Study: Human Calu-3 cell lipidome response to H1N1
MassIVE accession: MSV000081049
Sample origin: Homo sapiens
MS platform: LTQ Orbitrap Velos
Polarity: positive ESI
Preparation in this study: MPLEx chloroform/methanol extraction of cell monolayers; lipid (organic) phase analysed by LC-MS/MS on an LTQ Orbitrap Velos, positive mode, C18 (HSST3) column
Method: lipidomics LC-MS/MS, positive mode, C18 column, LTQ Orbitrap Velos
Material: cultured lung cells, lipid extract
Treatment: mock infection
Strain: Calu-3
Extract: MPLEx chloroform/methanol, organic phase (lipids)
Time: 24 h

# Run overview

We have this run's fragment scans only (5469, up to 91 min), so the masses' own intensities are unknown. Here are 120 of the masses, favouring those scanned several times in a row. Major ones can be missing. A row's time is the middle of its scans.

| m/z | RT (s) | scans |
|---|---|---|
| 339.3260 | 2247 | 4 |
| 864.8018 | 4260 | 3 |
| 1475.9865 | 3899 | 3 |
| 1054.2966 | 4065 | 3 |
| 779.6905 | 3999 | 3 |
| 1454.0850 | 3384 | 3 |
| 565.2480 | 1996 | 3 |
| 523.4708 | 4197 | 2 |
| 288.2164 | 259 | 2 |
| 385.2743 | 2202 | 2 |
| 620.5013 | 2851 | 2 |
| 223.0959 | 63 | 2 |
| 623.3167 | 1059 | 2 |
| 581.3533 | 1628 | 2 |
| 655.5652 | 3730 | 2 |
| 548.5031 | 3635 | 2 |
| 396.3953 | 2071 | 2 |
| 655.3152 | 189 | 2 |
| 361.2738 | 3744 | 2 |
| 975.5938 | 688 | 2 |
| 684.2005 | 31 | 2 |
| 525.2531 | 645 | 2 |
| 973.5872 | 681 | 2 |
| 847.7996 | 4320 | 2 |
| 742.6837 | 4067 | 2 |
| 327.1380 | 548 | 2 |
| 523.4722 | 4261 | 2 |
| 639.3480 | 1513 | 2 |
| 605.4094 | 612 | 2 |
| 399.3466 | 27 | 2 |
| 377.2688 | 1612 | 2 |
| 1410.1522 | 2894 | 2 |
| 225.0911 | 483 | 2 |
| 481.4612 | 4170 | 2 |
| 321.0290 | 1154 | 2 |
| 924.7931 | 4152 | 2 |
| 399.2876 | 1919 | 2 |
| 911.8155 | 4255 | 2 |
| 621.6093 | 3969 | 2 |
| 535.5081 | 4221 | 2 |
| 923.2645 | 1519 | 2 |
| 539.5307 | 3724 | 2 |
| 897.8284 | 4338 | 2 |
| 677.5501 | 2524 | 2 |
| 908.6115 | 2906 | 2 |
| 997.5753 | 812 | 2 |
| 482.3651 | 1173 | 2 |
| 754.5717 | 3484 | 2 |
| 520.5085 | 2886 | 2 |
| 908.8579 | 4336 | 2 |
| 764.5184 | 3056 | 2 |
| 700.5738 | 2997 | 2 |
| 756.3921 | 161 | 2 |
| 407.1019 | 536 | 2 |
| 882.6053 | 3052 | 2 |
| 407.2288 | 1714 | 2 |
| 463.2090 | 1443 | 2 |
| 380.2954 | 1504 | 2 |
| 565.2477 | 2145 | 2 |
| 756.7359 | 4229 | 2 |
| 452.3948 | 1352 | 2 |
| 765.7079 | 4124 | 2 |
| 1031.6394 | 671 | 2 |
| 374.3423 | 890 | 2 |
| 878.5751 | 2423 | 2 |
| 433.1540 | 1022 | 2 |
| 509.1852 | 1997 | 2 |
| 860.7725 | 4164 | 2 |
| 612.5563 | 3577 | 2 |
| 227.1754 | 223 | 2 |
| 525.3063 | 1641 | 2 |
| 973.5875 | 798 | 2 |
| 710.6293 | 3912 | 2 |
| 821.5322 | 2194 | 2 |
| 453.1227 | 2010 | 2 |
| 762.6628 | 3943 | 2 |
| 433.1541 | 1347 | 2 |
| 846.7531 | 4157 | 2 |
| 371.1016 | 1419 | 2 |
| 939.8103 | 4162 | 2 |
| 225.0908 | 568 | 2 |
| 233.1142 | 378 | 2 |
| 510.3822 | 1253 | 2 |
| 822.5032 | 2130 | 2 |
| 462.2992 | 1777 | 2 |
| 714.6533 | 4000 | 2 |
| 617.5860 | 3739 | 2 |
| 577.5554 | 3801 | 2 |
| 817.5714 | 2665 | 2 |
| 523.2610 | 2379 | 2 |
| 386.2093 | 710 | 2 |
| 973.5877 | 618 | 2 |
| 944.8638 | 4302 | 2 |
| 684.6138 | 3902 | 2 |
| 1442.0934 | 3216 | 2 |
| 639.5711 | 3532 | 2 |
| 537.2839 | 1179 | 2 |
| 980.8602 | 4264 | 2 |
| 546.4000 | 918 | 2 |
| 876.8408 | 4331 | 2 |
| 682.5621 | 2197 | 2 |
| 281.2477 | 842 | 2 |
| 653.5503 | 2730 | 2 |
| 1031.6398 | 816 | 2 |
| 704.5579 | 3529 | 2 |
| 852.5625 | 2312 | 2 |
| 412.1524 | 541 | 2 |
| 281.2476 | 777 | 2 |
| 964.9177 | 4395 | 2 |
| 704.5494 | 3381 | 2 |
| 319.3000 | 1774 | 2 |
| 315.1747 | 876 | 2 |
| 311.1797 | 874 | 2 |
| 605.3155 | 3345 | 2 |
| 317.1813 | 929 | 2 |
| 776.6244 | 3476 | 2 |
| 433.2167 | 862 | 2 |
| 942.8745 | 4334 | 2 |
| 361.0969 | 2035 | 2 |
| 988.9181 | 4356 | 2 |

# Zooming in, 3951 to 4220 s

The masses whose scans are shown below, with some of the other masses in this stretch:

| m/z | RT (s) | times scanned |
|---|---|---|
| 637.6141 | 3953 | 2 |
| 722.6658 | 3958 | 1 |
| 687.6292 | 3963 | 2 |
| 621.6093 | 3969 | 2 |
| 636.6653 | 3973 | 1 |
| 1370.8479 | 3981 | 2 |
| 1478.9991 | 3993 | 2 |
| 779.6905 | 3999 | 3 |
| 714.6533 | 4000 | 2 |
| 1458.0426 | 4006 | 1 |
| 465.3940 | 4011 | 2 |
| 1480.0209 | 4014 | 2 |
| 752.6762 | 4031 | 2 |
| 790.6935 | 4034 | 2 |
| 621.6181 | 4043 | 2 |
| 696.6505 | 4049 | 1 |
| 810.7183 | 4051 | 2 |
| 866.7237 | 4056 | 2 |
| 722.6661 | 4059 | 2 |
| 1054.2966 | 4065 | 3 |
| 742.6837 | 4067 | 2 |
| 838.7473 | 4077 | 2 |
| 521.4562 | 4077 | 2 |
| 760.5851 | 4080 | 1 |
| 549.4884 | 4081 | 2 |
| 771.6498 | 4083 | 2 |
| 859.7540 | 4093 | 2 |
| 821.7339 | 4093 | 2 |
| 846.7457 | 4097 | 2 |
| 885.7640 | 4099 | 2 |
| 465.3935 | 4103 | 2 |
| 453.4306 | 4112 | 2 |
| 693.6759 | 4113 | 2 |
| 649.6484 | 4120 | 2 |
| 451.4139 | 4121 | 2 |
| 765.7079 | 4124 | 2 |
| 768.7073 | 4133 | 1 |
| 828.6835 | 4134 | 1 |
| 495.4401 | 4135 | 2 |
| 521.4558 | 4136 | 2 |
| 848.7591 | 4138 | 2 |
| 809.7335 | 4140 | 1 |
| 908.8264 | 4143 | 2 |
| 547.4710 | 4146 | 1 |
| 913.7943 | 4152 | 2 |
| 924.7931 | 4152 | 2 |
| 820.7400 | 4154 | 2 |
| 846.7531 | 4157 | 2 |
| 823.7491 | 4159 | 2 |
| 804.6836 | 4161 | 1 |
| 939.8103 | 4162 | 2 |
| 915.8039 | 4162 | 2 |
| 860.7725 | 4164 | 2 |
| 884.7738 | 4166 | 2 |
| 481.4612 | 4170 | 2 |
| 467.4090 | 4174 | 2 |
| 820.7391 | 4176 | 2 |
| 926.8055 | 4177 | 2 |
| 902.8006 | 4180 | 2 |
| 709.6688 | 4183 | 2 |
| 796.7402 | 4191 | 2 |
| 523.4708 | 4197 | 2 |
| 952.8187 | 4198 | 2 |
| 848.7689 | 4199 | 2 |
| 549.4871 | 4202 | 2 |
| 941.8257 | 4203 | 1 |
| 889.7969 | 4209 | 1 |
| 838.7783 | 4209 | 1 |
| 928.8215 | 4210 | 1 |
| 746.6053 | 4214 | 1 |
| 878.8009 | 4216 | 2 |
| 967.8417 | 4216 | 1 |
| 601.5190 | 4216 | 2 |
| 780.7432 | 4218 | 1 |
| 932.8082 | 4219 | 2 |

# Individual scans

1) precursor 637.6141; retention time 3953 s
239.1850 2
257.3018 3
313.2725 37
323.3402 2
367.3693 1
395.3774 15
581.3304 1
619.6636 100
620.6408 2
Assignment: Ion formula probably C41H81O4+. Some main peaks are unassigned, so the spectrum may be mixed.

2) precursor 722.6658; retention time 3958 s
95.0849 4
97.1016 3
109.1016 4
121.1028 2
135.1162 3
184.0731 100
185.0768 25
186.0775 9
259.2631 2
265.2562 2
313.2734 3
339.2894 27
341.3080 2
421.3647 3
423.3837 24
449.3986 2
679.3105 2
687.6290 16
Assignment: [M+NH4]+ of DG 18:1_24:1, C45H84O5 (rule-based lipid annotation). Double-bond positions are not determined.
Peak assignments:
- m/z 687.6290 C45H83O4+ (H2O + NH3 lost)
- m/z 423.3837 C27H51O3+
- m/z 339.2894 C21H39O3+

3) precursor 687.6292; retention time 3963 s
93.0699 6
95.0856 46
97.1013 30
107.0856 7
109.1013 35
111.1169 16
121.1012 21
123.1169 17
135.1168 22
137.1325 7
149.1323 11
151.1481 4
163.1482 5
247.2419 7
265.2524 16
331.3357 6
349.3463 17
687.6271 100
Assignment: Appears at about the same time as scan 2, and together they fit one molecule, C45H84O5, as [M+NH4]+ there and [M+H-H2O]+ here. So this ion is probably C45H83O4+.
Peak assignments:
- m/z 687.6271 C45H83O4+ (precursor)
- m/z 349.3463 C24H45O+
- m/z 331.3357 C24H43+
- m/z 265.2524 C18H33O+
- m/z 247.2419 C18H31+
- m/z 163.1482 C12H19+
- m/z 151.1481 C11H19+
- m/z 149.1323 C11H17+
- m/z 137.1325 C10H17+
- m/z 135.1168 C10H15+
- m/z 123.1169 C9H15+
- m/z 121.1012 C9H13+
- m/z 111.1169 C8H15+
- m/z 109.1013 C8H13+
- m/z 107.0856 C8H11+
- m/z 97.1013 C7H13+
- m/z 95.0856 C7H11+
- m/z 93.0699 C7H9+

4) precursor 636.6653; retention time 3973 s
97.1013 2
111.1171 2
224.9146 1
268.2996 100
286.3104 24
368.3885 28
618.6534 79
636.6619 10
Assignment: C42H86NO2+; most likely C42H85NO2 as [M+H]+. No structure assigned. Estimated probability 1.00.
Possible structures for C42H85NO2 [M+H]+ (probability):
- 0.52 N-[(2S,3R)-3-hydroxyoctadecan-2-yl]tetracosanamide, CCCCCCCCCCCCCCCCCCCCCCCC(=O)NC(C)C(O)CCCCCCCCCCCCCCC
- 0.05 N-(1-hydroxyoctadecan-2-yl)tetracosanamide, CCCCCCCCCCCCCCCCCCCCCCCC(=O)NC(CO)CCCCCCCCCCCCCCCC
- 0.43 something else
Peak assignments:
- m/z 636.6619 C42H86NO2+ (precursor)
- m/z 618.6534 C42H84NO+ (H2O lost)
- m/z 368.3885 C24H50NO+
- m/z 286.3104 C18H40NO+
- m/z 268.2996 C18H38N+

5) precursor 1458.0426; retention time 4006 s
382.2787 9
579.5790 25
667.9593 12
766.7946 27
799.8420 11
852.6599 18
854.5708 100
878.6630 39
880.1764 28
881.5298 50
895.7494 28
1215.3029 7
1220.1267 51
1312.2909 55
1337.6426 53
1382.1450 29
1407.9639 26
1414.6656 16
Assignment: Ion formula probably C81H151O17P2+. Another ion of the same compound would help confirm this. Some main peaks are unassigned, so the spectrum may be mixed.

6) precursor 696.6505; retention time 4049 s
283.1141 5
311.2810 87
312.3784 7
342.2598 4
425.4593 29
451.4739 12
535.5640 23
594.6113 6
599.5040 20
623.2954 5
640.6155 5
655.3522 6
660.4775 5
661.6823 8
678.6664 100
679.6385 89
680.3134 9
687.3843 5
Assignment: Ion formula probably C43H86NO5+.

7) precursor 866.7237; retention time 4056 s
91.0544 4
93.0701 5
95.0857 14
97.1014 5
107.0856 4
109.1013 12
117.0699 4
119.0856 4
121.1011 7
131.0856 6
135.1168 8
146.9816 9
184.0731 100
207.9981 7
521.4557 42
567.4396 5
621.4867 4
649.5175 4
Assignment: Lipid: TG 52:7 (C55H92O6, [M+NH4]+). Sum composition; the individual chains are not resolved.
Peak assignments:
- m/z 567.4396 C37H59O4+
- m/z 521.4557 C33H61O4+
- m/z 135.1168 C10H15+
- m/z 131.0856 C10H11+
- m/z 121.1011 C9H13+
- m/z 119.0856 C9H11+
- m/z 117.0699 C9H9+
- m/z 109.1013 C8H13+
- m/z 107.0856 C8H11+
- m/z 97.1014 C7H13+
- m/z 95.0857 C7H11+
- m/z 93.0701 C7H9+
- m/z 91.0544 C7H7+

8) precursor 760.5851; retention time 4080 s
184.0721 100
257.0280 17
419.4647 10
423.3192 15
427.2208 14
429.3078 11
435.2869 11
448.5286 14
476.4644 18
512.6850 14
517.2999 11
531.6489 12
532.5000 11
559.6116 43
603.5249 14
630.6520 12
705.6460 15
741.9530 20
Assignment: [M+H]+ of PC 34:1, C42H82NO8P (rule-based lipid annotation). Sum composition; the individual chains are not resolved.
Peak assignments:
- m/z 435.2869 C22H44O6P+

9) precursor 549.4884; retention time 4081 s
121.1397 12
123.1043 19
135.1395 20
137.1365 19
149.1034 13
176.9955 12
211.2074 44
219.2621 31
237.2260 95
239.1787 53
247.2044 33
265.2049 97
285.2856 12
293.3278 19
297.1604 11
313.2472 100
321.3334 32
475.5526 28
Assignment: Composition C35H65O4+; not identified further. A better scan would help confirm this.

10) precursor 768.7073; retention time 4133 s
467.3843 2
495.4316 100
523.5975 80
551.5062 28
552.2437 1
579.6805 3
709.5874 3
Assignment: Ion formula probably C47H94NO6+.

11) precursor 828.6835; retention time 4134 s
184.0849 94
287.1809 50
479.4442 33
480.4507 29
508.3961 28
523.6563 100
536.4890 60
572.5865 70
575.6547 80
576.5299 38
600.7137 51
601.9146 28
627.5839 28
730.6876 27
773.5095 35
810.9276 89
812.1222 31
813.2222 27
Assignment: Ion formula probably C48H95NO7P+. A better scan would help confirm this.

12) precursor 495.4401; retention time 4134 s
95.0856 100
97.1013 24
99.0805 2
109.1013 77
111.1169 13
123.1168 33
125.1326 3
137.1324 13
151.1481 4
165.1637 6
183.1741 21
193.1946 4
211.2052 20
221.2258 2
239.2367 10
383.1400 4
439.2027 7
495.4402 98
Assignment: Composition C31H59O4+; not identified further. Estimated probability 0.98. Likely class: Glycerolipids.
Peak assignments:
- m/z 495.4402 C31H59O4+ (precursor)
- m/z 239.2367 C16H31O+
- m/z 211.2052 C14H27O+
- m/z 183.1741 C12H23O+
- m/z 165.1637 C12H21+
- m/z 137.1324 C10H17+
- m/z 123.1168 C9H15+
- m/z 111.1169 C8H15+
- m/z 109.1013 C8H13+
- m/z 97.1013 C7H13+
- m/z 95.0856 C7H11+

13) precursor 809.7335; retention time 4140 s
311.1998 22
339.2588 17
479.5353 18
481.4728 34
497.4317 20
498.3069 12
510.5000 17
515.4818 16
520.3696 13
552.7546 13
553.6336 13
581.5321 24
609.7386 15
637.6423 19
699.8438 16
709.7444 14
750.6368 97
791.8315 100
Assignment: Ion formula probably C49H97N2O6+. Another ion of the same compound would help confirm this.

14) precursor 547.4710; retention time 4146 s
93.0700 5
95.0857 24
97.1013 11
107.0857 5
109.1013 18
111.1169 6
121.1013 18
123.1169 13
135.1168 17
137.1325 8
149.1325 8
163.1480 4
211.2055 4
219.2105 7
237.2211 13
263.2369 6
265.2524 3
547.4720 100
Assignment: C35H63O4+; most likely C35H64O5 as [M+H-H2O]+. No structure assigned. Estimated probability 0.92. Likely class: Glycerolipids.
Peak assignments:
- m/z 547.4720 C35H63O4+ (precursor)
- m/z 265.2524 C18H33O+
- m/z 263.2369 C18H31O+
- m/z 237.2211 C16H29O+
- m/z 219.2105 C16H27+
- m/z 211.2055 C14H27O+
- m/z 163.1480 C12H19+
- m/z 149.1325 C11H17+
- m/z 137.1325 C10H17+
- m/z 135.1168 C10H15+
- m/z 123.1169 C9H15+
- m/z 121.1013 C9H13+
- m/z 111.1169 C8H15+
- m/z 109.1013 C8H13+
- m/z 107.0857 C8H11+
- m/z 97.1013 C7H13+
- m/z 95.0857 C7H11+
- m/z 93.0700 C7H9+

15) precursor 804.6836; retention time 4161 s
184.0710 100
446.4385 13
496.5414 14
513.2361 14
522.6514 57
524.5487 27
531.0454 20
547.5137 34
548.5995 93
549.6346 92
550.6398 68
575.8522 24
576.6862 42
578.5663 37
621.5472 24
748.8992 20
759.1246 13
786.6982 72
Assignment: Ion formula probably C46H95NO7P+.

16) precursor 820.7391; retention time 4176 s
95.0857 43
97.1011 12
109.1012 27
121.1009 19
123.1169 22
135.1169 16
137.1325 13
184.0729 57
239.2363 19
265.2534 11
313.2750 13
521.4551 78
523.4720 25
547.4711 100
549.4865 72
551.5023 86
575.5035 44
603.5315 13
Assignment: [M+NH4]+ of TG 48:2, C51H94O6 (rule-based lipid annotation).
Peak assignments:
- m/z 575.5035 C37H67O4+
- m/z 551.5023 C35H67O4+
- m/z 549.4865 C35H65O4+
- m/z 547.4711 C35H63O4+
- m/z 523.4720 C33H63O4+
- m/z 521.4551 C33H61O4+
- m/z 313.2750 C19H37O3+
- m/z 265.2534 C18H33O+
- m/z 239.2363 C16H31O+
- m/z 137.1325 C10H17+
- m/z 135.1169 C10H15+
- m/z 123.1169 C9H15+
- m/z 121.1009 C9H13+
- m/z 109.1012 C8H13+
- m/z 97.1011 C7H13+
- m/z 95.0857 C7H11+

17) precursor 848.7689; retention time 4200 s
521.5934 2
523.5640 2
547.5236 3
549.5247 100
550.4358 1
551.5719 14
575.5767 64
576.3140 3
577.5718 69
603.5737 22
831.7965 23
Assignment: Ion formula probably C53H102NO6+.
Peak assignments:
- m/z 603.5737 C40H75O3+
- m/z 575.5767 C39H75O2+
- m/z 549.5247 C36H69O3+

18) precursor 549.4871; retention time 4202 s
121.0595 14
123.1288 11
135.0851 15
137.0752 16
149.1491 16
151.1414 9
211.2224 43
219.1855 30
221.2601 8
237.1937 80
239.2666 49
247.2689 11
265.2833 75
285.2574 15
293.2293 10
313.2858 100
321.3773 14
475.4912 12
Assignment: Composition C35H65O4+; not identified further. A better scan would help confirm this.

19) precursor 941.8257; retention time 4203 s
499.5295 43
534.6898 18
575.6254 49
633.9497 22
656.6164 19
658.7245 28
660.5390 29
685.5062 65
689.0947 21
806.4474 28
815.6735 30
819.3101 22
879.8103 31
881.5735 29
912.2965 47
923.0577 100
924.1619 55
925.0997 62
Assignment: Ion formula probably C59H109N2O6+. Another ion of the same compound would help confirm this.

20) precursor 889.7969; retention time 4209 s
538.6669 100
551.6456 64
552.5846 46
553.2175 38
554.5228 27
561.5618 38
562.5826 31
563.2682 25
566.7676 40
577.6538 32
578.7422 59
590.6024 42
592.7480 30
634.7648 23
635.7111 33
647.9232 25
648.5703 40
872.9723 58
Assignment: Ion formula probably C55H105N2O6+. Another ion of the same compound would help confirm this.

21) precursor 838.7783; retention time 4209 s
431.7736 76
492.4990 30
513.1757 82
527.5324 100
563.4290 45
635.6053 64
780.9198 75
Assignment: Ion formula probably C52H102NO6+. What was isolated is the M+2 isotope of that ion.

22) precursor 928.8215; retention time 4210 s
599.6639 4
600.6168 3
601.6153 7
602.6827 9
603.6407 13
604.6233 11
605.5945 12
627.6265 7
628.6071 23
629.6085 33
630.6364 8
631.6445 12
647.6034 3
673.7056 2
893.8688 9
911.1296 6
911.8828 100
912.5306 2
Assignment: Ion formula probably C59H108NO6+. What was isolated is the M+2 isotope of that ion.

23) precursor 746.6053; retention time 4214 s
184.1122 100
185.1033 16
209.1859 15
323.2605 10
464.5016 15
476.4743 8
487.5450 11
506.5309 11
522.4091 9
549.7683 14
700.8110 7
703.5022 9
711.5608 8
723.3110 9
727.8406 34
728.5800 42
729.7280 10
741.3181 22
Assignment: Ion formula probably C42H85NO7P+. A better scan would help confirm this.

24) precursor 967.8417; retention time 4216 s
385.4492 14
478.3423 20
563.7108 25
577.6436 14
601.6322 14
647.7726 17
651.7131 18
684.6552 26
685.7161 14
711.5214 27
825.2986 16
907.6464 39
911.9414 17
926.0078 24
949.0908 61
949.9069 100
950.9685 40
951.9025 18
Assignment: Ion formula probably C61H111N2O6+. Another ion of the same compound would help confirm this.

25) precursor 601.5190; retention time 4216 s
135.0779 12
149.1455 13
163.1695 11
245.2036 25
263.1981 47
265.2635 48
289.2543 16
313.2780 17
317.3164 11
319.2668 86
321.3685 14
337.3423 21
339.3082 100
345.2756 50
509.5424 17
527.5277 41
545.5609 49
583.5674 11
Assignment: Ion formula probably C39H69O4+. A better scan would help confirm this.

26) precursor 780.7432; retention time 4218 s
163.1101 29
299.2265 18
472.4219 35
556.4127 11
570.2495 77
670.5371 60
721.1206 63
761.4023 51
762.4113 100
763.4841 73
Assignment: Ion formula probably C49H98NO5+.

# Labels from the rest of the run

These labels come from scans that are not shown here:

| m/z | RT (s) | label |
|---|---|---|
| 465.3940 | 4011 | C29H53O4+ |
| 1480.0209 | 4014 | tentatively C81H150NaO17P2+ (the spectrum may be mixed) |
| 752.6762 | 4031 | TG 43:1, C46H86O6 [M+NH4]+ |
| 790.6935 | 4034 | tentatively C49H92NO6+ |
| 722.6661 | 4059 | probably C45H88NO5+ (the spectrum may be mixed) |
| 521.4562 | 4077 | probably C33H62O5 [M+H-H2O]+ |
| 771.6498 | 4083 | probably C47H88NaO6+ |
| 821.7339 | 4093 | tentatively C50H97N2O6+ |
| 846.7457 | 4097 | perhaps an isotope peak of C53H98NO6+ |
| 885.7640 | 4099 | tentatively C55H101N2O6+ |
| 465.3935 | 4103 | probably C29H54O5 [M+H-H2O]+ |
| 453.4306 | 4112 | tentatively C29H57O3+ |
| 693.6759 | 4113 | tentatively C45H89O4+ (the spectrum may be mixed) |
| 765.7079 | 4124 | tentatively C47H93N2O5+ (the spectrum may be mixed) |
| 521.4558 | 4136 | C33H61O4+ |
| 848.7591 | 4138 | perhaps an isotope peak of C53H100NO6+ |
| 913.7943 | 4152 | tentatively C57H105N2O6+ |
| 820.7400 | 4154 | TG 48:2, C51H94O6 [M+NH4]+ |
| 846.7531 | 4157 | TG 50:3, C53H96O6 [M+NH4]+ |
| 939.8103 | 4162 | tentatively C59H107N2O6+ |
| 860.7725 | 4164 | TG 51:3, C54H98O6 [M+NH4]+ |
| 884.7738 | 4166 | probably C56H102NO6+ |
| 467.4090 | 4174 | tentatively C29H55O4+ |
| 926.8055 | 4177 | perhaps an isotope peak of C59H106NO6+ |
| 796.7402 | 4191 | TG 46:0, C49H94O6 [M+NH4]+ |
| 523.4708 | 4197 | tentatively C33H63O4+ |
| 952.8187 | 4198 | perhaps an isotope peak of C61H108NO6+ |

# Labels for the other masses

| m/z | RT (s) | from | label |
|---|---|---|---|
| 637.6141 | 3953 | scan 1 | tentatively C41H81O4+ (the spectrum may be mixed) |
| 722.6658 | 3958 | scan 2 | DG 18:1_24:1, C45H84O5 [M+NH4]+ |
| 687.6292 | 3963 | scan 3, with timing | probably [M+H-H2O]+ of the molecule that gives 722.6658 (DG 18:1_24:1) |
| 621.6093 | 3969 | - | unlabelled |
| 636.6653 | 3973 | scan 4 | probably C42H85NO2 [M+H]+ |
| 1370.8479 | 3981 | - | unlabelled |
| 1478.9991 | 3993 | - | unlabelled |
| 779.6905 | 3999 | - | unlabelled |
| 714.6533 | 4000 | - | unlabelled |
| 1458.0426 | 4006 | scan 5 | tentatively C81H151O17P2+ (the spectrum may be mixed) |
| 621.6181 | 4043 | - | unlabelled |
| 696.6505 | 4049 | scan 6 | tentatively C43H86NO5+ |
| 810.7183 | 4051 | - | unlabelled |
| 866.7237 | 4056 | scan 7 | TG 52:7, C55H92O6 [M+NH4]+ |
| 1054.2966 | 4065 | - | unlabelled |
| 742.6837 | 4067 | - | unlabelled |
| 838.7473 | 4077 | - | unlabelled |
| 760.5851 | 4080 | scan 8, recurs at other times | PC 34:1, C42H82NO8P [M+H]+ (perhaps background, or a peak's tail) |
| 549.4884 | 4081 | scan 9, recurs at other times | probably C35H65O4+ (perhaps background, or a peak's tail) |
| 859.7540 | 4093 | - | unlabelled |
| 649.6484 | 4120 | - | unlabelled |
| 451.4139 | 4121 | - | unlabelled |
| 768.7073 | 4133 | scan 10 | tentatively C47H94NO6+ |
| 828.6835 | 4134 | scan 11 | tentatively C48H95NO7P+ |
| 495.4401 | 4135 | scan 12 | C31H59O4+ |
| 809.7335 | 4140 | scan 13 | tentatively C49H97N2O6+ |
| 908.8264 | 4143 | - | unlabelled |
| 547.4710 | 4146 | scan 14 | probably C35H64O5 [M+H-H2O]+ |
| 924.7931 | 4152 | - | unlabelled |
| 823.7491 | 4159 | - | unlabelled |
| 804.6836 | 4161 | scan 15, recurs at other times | tentatively C46H95NO7P+ (perhaps background, or a peak's tail) |
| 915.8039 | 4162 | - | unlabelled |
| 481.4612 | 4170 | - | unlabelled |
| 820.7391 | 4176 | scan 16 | TG 48:2, C51H94O6 [M+NH4]+ |
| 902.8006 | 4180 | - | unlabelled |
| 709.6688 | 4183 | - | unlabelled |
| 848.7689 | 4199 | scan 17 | tentatively C53H102NO6+ |
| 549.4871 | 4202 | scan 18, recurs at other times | probably C35H65O4+ (perhaps background, or a peak's tail) |
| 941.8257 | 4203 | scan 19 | tentatively C59H109N2O6+ |
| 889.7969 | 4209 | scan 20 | tentatively C55H105N2O6+ |
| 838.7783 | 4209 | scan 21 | perhaps an isotope peak of C52H102NO6+ |
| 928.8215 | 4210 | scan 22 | perhaps an isotope peak of C59H108NO6+ |
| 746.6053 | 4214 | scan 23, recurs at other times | tentatively C42H85NO7P+ (perhaps background, or a peak's tail) |
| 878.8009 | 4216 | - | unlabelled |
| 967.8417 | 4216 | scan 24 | tentatively C61H111N2O6+ |
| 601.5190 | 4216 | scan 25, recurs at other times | tentatively C39H69O4+ (perhaps background, or a peak's tail) |
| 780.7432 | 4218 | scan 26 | tentatively C49H98NO5+ |
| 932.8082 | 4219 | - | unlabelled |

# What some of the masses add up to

- At 3958 s, 2 masses probably come from one molecule, DG 18:1_24:1 (C45H84O5): 722.6658 [M+NH4]+ and 687.6292 [M+H-H2O]+.